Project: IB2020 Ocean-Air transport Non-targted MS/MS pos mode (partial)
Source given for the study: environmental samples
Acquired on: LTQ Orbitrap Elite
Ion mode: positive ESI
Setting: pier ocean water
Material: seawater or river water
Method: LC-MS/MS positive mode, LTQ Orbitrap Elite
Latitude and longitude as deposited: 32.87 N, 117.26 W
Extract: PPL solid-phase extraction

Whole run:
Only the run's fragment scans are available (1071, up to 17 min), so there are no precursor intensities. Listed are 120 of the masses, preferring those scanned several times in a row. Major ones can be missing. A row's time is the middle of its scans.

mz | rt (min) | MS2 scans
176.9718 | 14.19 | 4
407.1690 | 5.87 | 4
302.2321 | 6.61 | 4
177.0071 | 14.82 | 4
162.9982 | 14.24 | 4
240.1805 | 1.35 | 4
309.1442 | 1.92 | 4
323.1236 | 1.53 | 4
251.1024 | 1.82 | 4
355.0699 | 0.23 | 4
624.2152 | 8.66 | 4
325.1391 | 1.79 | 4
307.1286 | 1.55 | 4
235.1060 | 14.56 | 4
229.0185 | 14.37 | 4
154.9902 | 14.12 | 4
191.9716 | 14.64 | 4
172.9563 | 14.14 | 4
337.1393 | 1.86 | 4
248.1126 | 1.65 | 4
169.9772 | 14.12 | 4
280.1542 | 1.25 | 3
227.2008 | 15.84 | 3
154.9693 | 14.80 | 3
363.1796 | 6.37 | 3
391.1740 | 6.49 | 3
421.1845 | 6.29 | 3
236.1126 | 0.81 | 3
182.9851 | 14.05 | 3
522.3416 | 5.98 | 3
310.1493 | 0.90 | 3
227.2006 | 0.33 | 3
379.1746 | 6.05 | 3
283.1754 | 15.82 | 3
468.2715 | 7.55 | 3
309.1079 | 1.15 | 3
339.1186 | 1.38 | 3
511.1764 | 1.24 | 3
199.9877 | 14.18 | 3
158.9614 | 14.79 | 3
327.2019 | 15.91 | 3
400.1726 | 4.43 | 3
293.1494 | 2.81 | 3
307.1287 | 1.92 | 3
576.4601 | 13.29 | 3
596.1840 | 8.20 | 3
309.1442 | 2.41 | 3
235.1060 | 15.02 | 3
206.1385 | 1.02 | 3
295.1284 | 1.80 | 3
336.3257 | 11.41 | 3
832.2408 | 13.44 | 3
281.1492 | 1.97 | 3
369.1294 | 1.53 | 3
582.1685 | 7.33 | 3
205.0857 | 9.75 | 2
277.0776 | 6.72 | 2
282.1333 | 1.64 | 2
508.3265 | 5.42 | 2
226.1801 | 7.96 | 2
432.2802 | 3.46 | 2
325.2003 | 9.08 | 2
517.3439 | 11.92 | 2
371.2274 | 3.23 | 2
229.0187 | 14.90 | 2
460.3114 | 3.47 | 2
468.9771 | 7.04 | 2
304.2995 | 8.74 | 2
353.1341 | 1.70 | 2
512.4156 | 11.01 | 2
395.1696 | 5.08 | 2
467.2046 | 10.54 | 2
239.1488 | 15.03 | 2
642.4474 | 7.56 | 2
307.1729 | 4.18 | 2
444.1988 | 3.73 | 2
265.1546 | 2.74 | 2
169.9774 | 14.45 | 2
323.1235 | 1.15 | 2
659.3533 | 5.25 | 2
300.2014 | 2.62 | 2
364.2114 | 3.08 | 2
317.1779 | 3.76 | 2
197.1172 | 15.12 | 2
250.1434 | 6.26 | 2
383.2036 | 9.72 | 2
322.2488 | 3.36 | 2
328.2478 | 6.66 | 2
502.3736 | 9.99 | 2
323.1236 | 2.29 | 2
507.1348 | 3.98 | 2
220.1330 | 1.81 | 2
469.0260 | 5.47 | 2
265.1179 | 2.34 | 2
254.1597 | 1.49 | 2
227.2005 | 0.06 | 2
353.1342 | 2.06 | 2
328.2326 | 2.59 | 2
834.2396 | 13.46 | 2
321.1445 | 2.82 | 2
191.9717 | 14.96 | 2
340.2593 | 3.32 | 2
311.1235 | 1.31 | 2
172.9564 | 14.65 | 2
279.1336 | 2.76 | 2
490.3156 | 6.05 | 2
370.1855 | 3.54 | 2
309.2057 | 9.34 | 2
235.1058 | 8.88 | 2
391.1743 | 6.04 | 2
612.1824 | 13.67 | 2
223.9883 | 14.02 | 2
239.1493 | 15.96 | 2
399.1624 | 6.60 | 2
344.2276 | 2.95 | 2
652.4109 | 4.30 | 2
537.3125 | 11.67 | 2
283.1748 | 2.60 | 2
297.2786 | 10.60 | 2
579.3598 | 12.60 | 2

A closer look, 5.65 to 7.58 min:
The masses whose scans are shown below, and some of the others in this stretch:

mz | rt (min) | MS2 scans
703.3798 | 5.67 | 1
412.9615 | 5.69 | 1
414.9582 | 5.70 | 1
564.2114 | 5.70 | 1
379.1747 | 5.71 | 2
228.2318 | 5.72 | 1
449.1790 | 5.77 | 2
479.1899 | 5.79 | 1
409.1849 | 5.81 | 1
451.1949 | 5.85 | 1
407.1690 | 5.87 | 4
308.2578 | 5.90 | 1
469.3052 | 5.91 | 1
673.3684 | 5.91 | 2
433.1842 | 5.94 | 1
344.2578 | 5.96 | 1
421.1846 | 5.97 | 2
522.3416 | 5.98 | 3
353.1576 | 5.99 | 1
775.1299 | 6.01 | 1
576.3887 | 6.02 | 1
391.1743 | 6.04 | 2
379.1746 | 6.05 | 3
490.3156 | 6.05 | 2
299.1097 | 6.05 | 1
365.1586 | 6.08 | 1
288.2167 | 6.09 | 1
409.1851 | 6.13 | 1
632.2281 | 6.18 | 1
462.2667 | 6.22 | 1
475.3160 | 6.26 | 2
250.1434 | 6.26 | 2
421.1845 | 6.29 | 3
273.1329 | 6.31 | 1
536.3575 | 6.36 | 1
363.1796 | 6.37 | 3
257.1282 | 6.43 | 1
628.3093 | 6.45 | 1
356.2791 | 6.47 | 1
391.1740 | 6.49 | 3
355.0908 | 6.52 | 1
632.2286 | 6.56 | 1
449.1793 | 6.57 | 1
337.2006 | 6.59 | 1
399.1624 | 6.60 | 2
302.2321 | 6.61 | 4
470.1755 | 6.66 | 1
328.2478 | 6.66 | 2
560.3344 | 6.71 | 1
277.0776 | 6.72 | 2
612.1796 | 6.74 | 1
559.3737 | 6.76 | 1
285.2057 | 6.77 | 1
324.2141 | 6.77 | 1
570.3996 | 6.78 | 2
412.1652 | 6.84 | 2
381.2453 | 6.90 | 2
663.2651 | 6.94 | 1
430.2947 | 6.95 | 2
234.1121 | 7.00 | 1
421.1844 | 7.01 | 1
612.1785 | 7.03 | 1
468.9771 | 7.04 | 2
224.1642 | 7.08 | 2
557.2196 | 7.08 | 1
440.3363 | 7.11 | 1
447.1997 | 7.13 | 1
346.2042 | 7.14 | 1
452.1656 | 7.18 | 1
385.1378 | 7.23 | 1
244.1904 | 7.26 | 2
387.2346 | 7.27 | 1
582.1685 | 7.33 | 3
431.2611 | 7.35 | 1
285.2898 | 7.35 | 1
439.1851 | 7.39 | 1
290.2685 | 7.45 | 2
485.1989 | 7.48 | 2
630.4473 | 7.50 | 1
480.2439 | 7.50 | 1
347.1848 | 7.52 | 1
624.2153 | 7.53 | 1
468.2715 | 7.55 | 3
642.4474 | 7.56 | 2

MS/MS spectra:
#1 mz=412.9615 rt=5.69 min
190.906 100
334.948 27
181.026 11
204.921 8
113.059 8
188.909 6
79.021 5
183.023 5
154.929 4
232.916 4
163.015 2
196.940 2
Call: Reads as inorganic or metal-containing ion.

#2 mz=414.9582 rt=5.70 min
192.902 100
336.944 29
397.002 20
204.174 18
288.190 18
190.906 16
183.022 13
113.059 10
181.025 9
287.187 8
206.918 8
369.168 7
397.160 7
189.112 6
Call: Reads as inorganic or metal-containing ion. This scan alone may not settle the call.

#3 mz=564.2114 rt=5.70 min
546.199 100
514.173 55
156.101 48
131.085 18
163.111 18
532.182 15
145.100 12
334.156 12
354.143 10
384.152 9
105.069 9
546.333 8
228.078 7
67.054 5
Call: Precursor loses H2O to 546.199, CH4O to 532.182. Small ions: 163.111 C11H15O+, 156.101 C8H14NO2+, 131.085 C10H11+, 105.069 C8H9+, 67.054 C5H7+.

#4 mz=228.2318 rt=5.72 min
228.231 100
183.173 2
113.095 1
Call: Ion formula C14H30NO+; adduct and structure open.
Peak assignments:
  113.095 C7H13O+
  183.173 C12H23O+
  228.231 precursor

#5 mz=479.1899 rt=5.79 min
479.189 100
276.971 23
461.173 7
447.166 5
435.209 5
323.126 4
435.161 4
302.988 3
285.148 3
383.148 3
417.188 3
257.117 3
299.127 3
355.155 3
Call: Best ion formula, uncertain: C24H31O10+. This scan alone may not settle the call.

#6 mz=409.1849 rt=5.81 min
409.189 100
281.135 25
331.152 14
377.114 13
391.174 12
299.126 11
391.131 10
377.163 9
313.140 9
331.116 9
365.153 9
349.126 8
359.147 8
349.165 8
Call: Precursor loses H2O to 391.174.

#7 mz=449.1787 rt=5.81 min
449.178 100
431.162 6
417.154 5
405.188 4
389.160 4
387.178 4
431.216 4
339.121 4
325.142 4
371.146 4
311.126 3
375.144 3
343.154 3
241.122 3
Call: Best ion formula, uncertain: C23H29O9+. This scan alone may not settle the call.
Peak assignments:
  311.126 C19H19O4+
  325.142 C20H21O4+
  339.121 C20H19O5+
  387.178 C22H27O6+
  405.188 C22H29O7+
  417.154 C22H25O8+
  449.178 precursor

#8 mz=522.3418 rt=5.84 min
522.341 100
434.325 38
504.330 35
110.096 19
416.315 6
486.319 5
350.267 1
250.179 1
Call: Best ion formula, uncertain: C29H48NO7+.
Peak assignments:
  110.096 C7H12N+
  416.315 C26H42NO3+
  434.325 C26H44NO4+
  486.319 C29H44NO5+
  504.330 C29H46NO6+
  522.341 precursor

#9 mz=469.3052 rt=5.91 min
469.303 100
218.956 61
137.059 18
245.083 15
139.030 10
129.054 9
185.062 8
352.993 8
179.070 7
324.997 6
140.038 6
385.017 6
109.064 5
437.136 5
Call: Small ions: 129.054 C6H9O3+, 109.064 C7H9O+.

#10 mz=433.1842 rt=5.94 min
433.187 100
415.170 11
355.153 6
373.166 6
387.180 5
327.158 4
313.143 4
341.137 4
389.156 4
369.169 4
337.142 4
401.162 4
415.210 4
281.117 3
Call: Not annotated.

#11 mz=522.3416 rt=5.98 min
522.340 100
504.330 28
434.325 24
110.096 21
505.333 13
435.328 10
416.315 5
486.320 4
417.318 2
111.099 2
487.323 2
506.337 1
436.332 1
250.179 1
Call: Best ion formula, uncertain: C29H48NO7+.
Peak assignments:
  110.096 C7H12N+
  416.315 C26H42NO3+
  434.325 C26H44NO4+
  486.320 C29H44NO5+
  504.330 C29H46NO6+
  522.340 precursor

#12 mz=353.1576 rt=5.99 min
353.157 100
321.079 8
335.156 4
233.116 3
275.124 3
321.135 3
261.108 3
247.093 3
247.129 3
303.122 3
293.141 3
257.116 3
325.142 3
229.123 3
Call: Not annotated.

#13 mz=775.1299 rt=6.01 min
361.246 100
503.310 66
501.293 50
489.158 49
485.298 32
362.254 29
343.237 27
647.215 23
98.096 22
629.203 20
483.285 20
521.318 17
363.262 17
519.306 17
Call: Small ions: 98.096 C6H12N+.

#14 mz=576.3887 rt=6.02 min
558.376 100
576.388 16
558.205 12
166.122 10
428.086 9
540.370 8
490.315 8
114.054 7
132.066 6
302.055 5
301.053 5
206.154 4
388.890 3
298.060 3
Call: Best ion formula, uncertain: C33H54NO7+.
Peak assignments:
  114.054 C5H8NO2+
  132.066 C5H10NO3+
  166.122 C10H16NO+
  490.315 C28H44NO6+
  558.376 C33H52NO6+
  576.388 precursor

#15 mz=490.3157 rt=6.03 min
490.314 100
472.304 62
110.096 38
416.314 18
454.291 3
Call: Ion formula C28H44NO6+; adduct and structure open.
Ranked candidates for C28H43NO6 [M+H]+:
  0.18 Borrelidin, CC1CC(C)CC(C)C(O)C(C#N)=CC=CCC(C2CCCC2C(=O)O)OC(=O)CC(O)C(C)C1
  0.82 other
Peak assignments:
  110.096 C7H12N+
  416.314 C26H42NO3+
  472.304 C28H42NO5+
  490.314 precursor

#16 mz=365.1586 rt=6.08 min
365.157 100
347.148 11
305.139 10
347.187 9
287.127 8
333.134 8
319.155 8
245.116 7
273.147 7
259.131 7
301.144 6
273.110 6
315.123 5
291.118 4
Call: C19H25O7+; most likely C19H24O7 as [M+H]+. No structure assigned.

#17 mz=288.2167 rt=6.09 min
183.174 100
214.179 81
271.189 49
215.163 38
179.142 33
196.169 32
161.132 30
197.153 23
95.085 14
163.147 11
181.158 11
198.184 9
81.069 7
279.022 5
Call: Ion formula C15H30NO4+; adduct and structure open.
Peak assignments:
  81.069 C6H9+
  95.085 C7H11+
  161.132 C12H17+
  163.147 C12H19+
  179.142 C12H19O+
  181.158 C12H21O+
  183.174 C12H23O+
  196.169 C12H22NO+
  197.153 C12H21O2+
  198.184 C12H24NO+
  214.179 C12H24NO2+
  215.163 C12H23O3+
  271.189 C15H27O4+

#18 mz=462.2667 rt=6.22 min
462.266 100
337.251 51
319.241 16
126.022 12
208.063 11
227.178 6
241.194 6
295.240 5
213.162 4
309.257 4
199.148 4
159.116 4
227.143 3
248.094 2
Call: Best ion formula, uncertain: C26H40NO4S+.
Peak assignments:
  126.022 C2H8NO3S+
  159.116 C12H15+
  199.148 C15H19+
  208.063 C7H14NO4S+
  213.162 C16H21+
  227.178 C17H23+
  241.194 C18H25+
  309.257 C23H33+
  319.241 C24H31+
  337.251 C24H33O+
  462.266 precursor

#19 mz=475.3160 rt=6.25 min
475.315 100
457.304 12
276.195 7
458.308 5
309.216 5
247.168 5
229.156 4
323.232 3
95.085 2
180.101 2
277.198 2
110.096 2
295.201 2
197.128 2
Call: Ion formula C27H43N2O5+; adduct and structure open.
Peak assignments:
  95.085 C7H11+
  110.096 C7H12N+
  180.101 C10H14NO2+
  197.128 C10H17N2O2+
  247.168 C16H23O2+
  276.195 C17H26NO2+
  295.201 C16H27N2O3+
  309.216 C17H29N2O3+
  323.232 C18H31N2O3+
  457.304 C27H41N2O4+
  475.315 precursor

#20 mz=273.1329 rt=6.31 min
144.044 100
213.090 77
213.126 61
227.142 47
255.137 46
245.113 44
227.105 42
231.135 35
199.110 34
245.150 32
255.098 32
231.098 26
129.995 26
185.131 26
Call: Unassigned.

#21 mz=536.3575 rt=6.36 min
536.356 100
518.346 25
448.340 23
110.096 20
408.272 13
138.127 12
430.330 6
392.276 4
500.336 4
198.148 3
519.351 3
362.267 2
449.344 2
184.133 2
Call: Best ion formula, uncertain: C30H50NO7+.
Peak assignments:
  110.096 C7H12N+
  138.127 C9H16N+
  184.133 C10H18NO2+
  198.148 C11H20NO2+
  362.267 C22H36NO3+
  408.272 C23H38NO5+
  430.330 C27H44NO3+
  448.340 C27H46NO4+
  500.336 C30H46NO5+
  518.346 C30H48NO6+
  536.356 precursor

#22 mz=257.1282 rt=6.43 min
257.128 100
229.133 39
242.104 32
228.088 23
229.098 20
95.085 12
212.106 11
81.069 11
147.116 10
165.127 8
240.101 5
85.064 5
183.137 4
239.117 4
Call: Ion formula C15H17N2O2+; adduct and structure open.
Peak assignments:
  81.069 C6H9+
  85.064 C5H9O+
  95.085 C7H11+
  147.116 C11H15+
  212.106 C14H14NO+
  228.088 C13H12N2O2+•
  229.133 C14H17N2O+
  239.117 C15H15N2O+
  240.101 C15H14NO2+
  242.104 C14H14N2O2+•
  257.128 precursor

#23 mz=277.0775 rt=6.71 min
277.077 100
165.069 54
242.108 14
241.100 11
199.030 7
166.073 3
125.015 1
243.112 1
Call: Ion formula C19H14Cl+; adduct and structure open. Likely class: Triphenyl compounds.
Peak assignments:
  165.069 C13H9+
  199.030 C13H8Cl+
  241.100 C19H13+
  242.108 C19H14+•
  277.077 precursor

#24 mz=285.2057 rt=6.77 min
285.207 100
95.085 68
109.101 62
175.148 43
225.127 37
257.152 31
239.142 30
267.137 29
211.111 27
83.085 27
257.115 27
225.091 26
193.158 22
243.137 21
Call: Ion formula C16H29O4+; adduct and structure open.

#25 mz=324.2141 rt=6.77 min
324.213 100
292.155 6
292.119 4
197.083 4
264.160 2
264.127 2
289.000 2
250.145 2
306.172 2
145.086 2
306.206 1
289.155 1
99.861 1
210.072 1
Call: Best ion formula, uncertain: C16H31NNaO4+. Another ion of the same compound would help confirm this.

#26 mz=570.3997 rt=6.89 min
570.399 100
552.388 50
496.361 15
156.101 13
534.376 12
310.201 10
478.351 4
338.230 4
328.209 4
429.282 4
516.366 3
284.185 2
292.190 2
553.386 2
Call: C31H56NO8+; most likely C31H55NO8 as [M+H]+. No structure assigned.
Peak assignments:
  156.101 C8H14NO2+
  284.185 C15H26NO4+
  310.201 C17H28NO4+
  328.209 C17H30NO5+
  338.230 C19H32NO4+
  429.282 C23H41O7+
  478.351 C28H48NO5+
  496.361 C28H50NO6+
  516.366 C31H50NO5+
  534.376 C31H52NO6+
  552.388 C31H54NO7+
  570.399 precursor

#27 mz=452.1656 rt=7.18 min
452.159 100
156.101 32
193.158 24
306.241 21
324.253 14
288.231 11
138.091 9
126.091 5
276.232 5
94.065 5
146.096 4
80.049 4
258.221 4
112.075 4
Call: Small ions: 156.101 C8H14NO2+, 146.096 C10H12N+, 138.091 C8H12NO+, 126.091 C7H12NO+, 112.075 C6H10NO+, 94.065 C6H8N+, 80.049 C5H6N+.

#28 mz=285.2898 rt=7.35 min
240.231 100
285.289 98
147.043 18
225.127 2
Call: Tentatively N-[3-(Dimethylamino)propyl]dodecanamide, CCCCCCCCCCCC(=O)NCCCN(C)C or a related isomer (C17H36N2O, [M+H]+). Likely class: Fatty Acyls.
Peak assignments:
  240.231 C15H30NO+
  285.289 precursor

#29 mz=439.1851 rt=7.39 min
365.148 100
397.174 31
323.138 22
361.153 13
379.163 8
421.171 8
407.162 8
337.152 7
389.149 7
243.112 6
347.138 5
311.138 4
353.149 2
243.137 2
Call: C24H27N2O6+; most likely C24H26N2O6 as [M+H]+. No structure assigned.
Peak assignments:
  243.112 C14H15N2O2+
  323.138 C19H19N2O3+
  337.152 C20H21N2O3+
  347.138 C21H19N2O3+
  361.153 C22H21N2O3+
  365.148 C21H21N2O4+
  379.163 C22H23N2O4+
  389.149 C23H21N2O4+
  397.174 C22H25N2O5+

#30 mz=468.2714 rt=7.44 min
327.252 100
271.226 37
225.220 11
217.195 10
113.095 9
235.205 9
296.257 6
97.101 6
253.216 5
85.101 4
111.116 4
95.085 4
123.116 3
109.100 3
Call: Ion formula C21H43NO8P+; adduct and structure open. Likely class: Glycerophospholipids.
Peak assignments:
  85.101 C6H13+
  97.101 C7H13+
  111.116 C8H15+
  113.095 C7H13O+
  217.195 C16H25+
  225.220 C15H29O+
  235.205 C16H27O+
  253.216 C16H29O2+
  271.226 C16H31O3+
  296.257 C18H34NO2+
  327.252 C19H35O4+

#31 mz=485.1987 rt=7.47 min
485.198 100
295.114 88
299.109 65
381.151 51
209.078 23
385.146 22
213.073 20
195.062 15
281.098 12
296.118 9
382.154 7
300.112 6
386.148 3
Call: C21H34NaO11+; most likely C21H34O11 as [M+Na]+. No structure assigned. Likely class: Carboxylic acids and derivatives.
Ranked candidates for C21H34O11 [M+Na]+:
  0.23 COC(=O)CC(C)OC(=O)CC(C)OC(=O)CC(C)OC(=O)CC(C)OC(=O)CC(C)O (in silico)
  0.77 other
Peak assignments:
  195.062 C8H12NaO4+
  209.078 C9H14NaO4+
  213.073 C8H14NaO5+
  281.098 C12H18NaO6+
  295.114 C13H20NaO6+
  299.109 C12H20NaO7+
  381.151 C17H26NaO8+
  385.146 C16H26NaO9+
  485.198 precursor

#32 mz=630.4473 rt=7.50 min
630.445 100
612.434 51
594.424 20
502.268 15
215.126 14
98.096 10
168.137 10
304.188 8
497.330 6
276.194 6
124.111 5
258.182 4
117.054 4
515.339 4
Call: C36H60N3O6+; most likely C36H59N3O6 as [M+H]+. No structure assigned.
Ranked candidates for C36H59N3O6 [M+H]+:
  0.18 CCC1C=CCCC2(CC3CCC4C(C(=O)OCCCCCCCCCCCCCC(=O)[O-])C5(CCCC(C)O5)NC(=[N+]34)N2)O1
  0.10 CC1NC(CC(CC=O)C2CCCC(CO)CCC(O)(CC(=O)O)CNC3(C)CCNC(Cc4cccc(c4)C2)C3)CCC1O (in silico)
  0.72 other
Peak assignments:
  98.096 C6H12N+
  117.054 C5H9O3+
  124.111 C8H14N+
  168.137 C10H18NO+
  276.194 C17H26NO2+
  594.424 C36H56N3O4+
  612.434 C36H58N3O5+
  630.445 precursor

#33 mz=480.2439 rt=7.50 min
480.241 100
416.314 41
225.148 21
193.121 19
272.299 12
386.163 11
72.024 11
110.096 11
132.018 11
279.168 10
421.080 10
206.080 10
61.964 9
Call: Appears at about the same time as scan 31, and the two masses fit one molecule, C21H34O11, as [M+Na]+ there and [M+NH4]+ here. So this ion is probably C21H38NO11+.

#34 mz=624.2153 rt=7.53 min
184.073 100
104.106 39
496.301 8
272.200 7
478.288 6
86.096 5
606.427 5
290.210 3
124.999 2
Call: Small ions: 104.106 C5H14NO+, 86.096 C5H12N+.

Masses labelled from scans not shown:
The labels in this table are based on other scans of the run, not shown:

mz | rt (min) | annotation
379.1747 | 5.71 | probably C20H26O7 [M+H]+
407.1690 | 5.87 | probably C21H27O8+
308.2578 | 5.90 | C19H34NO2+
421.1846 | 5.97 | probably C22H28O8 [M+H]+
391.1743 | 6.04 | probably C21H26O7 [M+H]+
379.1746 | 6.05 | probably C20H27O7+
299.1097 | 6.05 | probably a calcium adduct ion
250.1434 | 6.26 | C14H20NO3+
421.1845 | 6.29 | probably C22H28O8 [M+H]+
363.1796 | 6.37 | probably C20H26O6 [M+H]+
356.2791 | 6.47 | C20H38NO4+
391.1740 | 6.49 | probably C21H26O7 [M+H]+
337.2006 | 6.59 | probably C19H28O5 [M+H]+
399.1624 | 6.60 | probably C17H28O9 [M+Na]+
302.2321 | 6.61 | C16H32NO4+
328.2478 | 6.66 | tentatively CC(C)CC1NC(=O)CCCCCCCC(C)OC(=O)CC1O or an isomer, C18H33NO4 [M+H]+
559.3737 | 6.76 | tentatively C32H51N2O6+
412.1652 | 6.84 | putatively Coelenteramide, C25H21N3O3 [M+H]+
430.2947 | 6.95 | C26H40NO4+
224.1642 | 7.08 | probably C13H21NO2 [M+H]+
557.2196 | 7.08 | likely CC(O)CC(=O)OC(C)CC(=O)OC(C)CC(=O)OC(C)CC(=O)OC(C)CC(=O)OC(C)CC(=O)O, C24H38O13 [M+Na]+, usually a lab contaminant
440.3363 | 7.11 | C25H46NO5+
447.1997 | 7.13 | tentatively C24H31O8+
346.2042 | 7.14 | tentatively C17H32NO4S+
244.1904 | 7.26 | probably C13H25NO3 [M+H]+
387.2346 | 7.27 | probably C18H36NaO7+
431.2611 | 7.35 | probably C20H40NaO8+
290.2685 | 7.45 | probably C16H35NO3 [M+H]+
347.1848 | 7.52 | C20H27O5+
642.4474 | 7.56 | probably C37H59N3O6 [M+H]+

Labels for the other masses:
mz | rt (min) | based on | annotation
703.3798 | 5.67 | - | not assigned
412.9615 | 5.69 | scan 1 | probably an inorganic or metal-containing ion
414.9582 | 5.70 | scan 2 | probably an inorganic or metal-containing ion
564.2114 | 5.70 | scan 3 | not assigned
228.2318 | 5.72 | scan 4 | C14H30NO+
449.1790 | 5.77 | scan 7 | tentatively C23H29O9+
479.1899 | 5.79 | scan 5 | tentatively C24H31O10+
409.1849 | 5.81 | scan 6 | not assigned
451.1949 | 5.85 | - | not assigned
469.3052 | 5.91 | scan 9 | not assigned
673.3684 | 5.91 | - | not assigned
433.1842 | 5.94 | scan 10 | not assigned
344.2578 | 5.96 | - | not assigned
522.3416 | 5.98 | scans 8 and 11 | tentatively C29H48NO7+
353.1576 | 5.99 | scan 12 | not assigned
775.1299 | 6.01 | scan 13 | not assigned
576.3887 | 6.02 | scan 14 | tentatively C33H54NO7+
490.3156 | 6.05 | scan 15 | C28H44NO6+
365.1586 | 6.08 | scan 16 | probably C19H24O7 [M+H]+
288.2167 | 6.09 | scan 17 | C15H30NO4+
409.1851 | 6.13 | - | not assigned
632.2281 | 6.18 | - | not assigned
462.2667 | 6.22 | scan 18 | tentatively C26H40NO4S+
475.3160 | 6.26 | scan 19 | C27H43N2O5+
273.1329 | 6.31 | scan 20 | not assigned
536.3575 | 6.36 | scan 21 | tentatively C30H50NO7+
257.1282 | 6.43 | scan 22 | C15H17N2O2+
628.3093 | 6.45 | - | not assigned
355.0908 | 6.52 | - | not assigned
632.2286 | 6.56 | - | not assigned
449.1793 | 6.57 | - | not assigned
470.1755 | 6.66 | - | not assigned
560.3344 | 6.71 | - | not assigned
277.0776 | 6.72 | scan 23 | C19H14Cl+
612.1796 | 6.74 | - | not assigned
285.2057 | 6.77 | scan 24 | probably C16H29O4+
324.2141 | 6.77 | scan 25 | tentatively C16H31NNaO4+
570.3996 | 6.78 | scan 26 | probably C31H55NO8 [M+H]+
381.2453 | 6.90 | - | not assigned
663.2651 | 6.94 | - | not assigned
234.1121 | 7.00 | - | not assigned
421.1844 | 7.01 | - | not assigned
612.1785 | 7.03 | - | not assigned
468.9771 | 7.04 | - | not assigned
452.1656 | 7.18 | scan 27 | not assigned
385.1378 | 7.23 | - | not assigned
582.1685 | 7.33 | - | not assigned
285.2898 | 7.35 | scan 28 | tentatively N-[3-(Dimethylamino)propyl]dodecanamide or an isomer, C17H36N2O [M+H]+, usually a lab contaminant
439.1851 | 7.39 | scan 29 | probably C24H26N2O6 [M+H]+
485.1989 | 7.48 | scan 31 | probably C21H34O11 [M+Na]+
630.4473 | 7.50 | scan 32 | probably C36H59N3O6 [M+H]+
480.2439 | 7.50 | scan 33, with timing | probably [M+NH4]+ of the molecule that gives 485.1989 (C21H34O11)
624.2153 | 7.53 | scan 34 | not assigned
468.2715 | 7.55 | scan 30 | C21H43NO8P+

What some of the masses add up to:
- At 7.48 min, 2 masses probably come from one molecule, C21H34O11: 485.1989 [M+Na]+ and 480.2439 [M+NH4]+.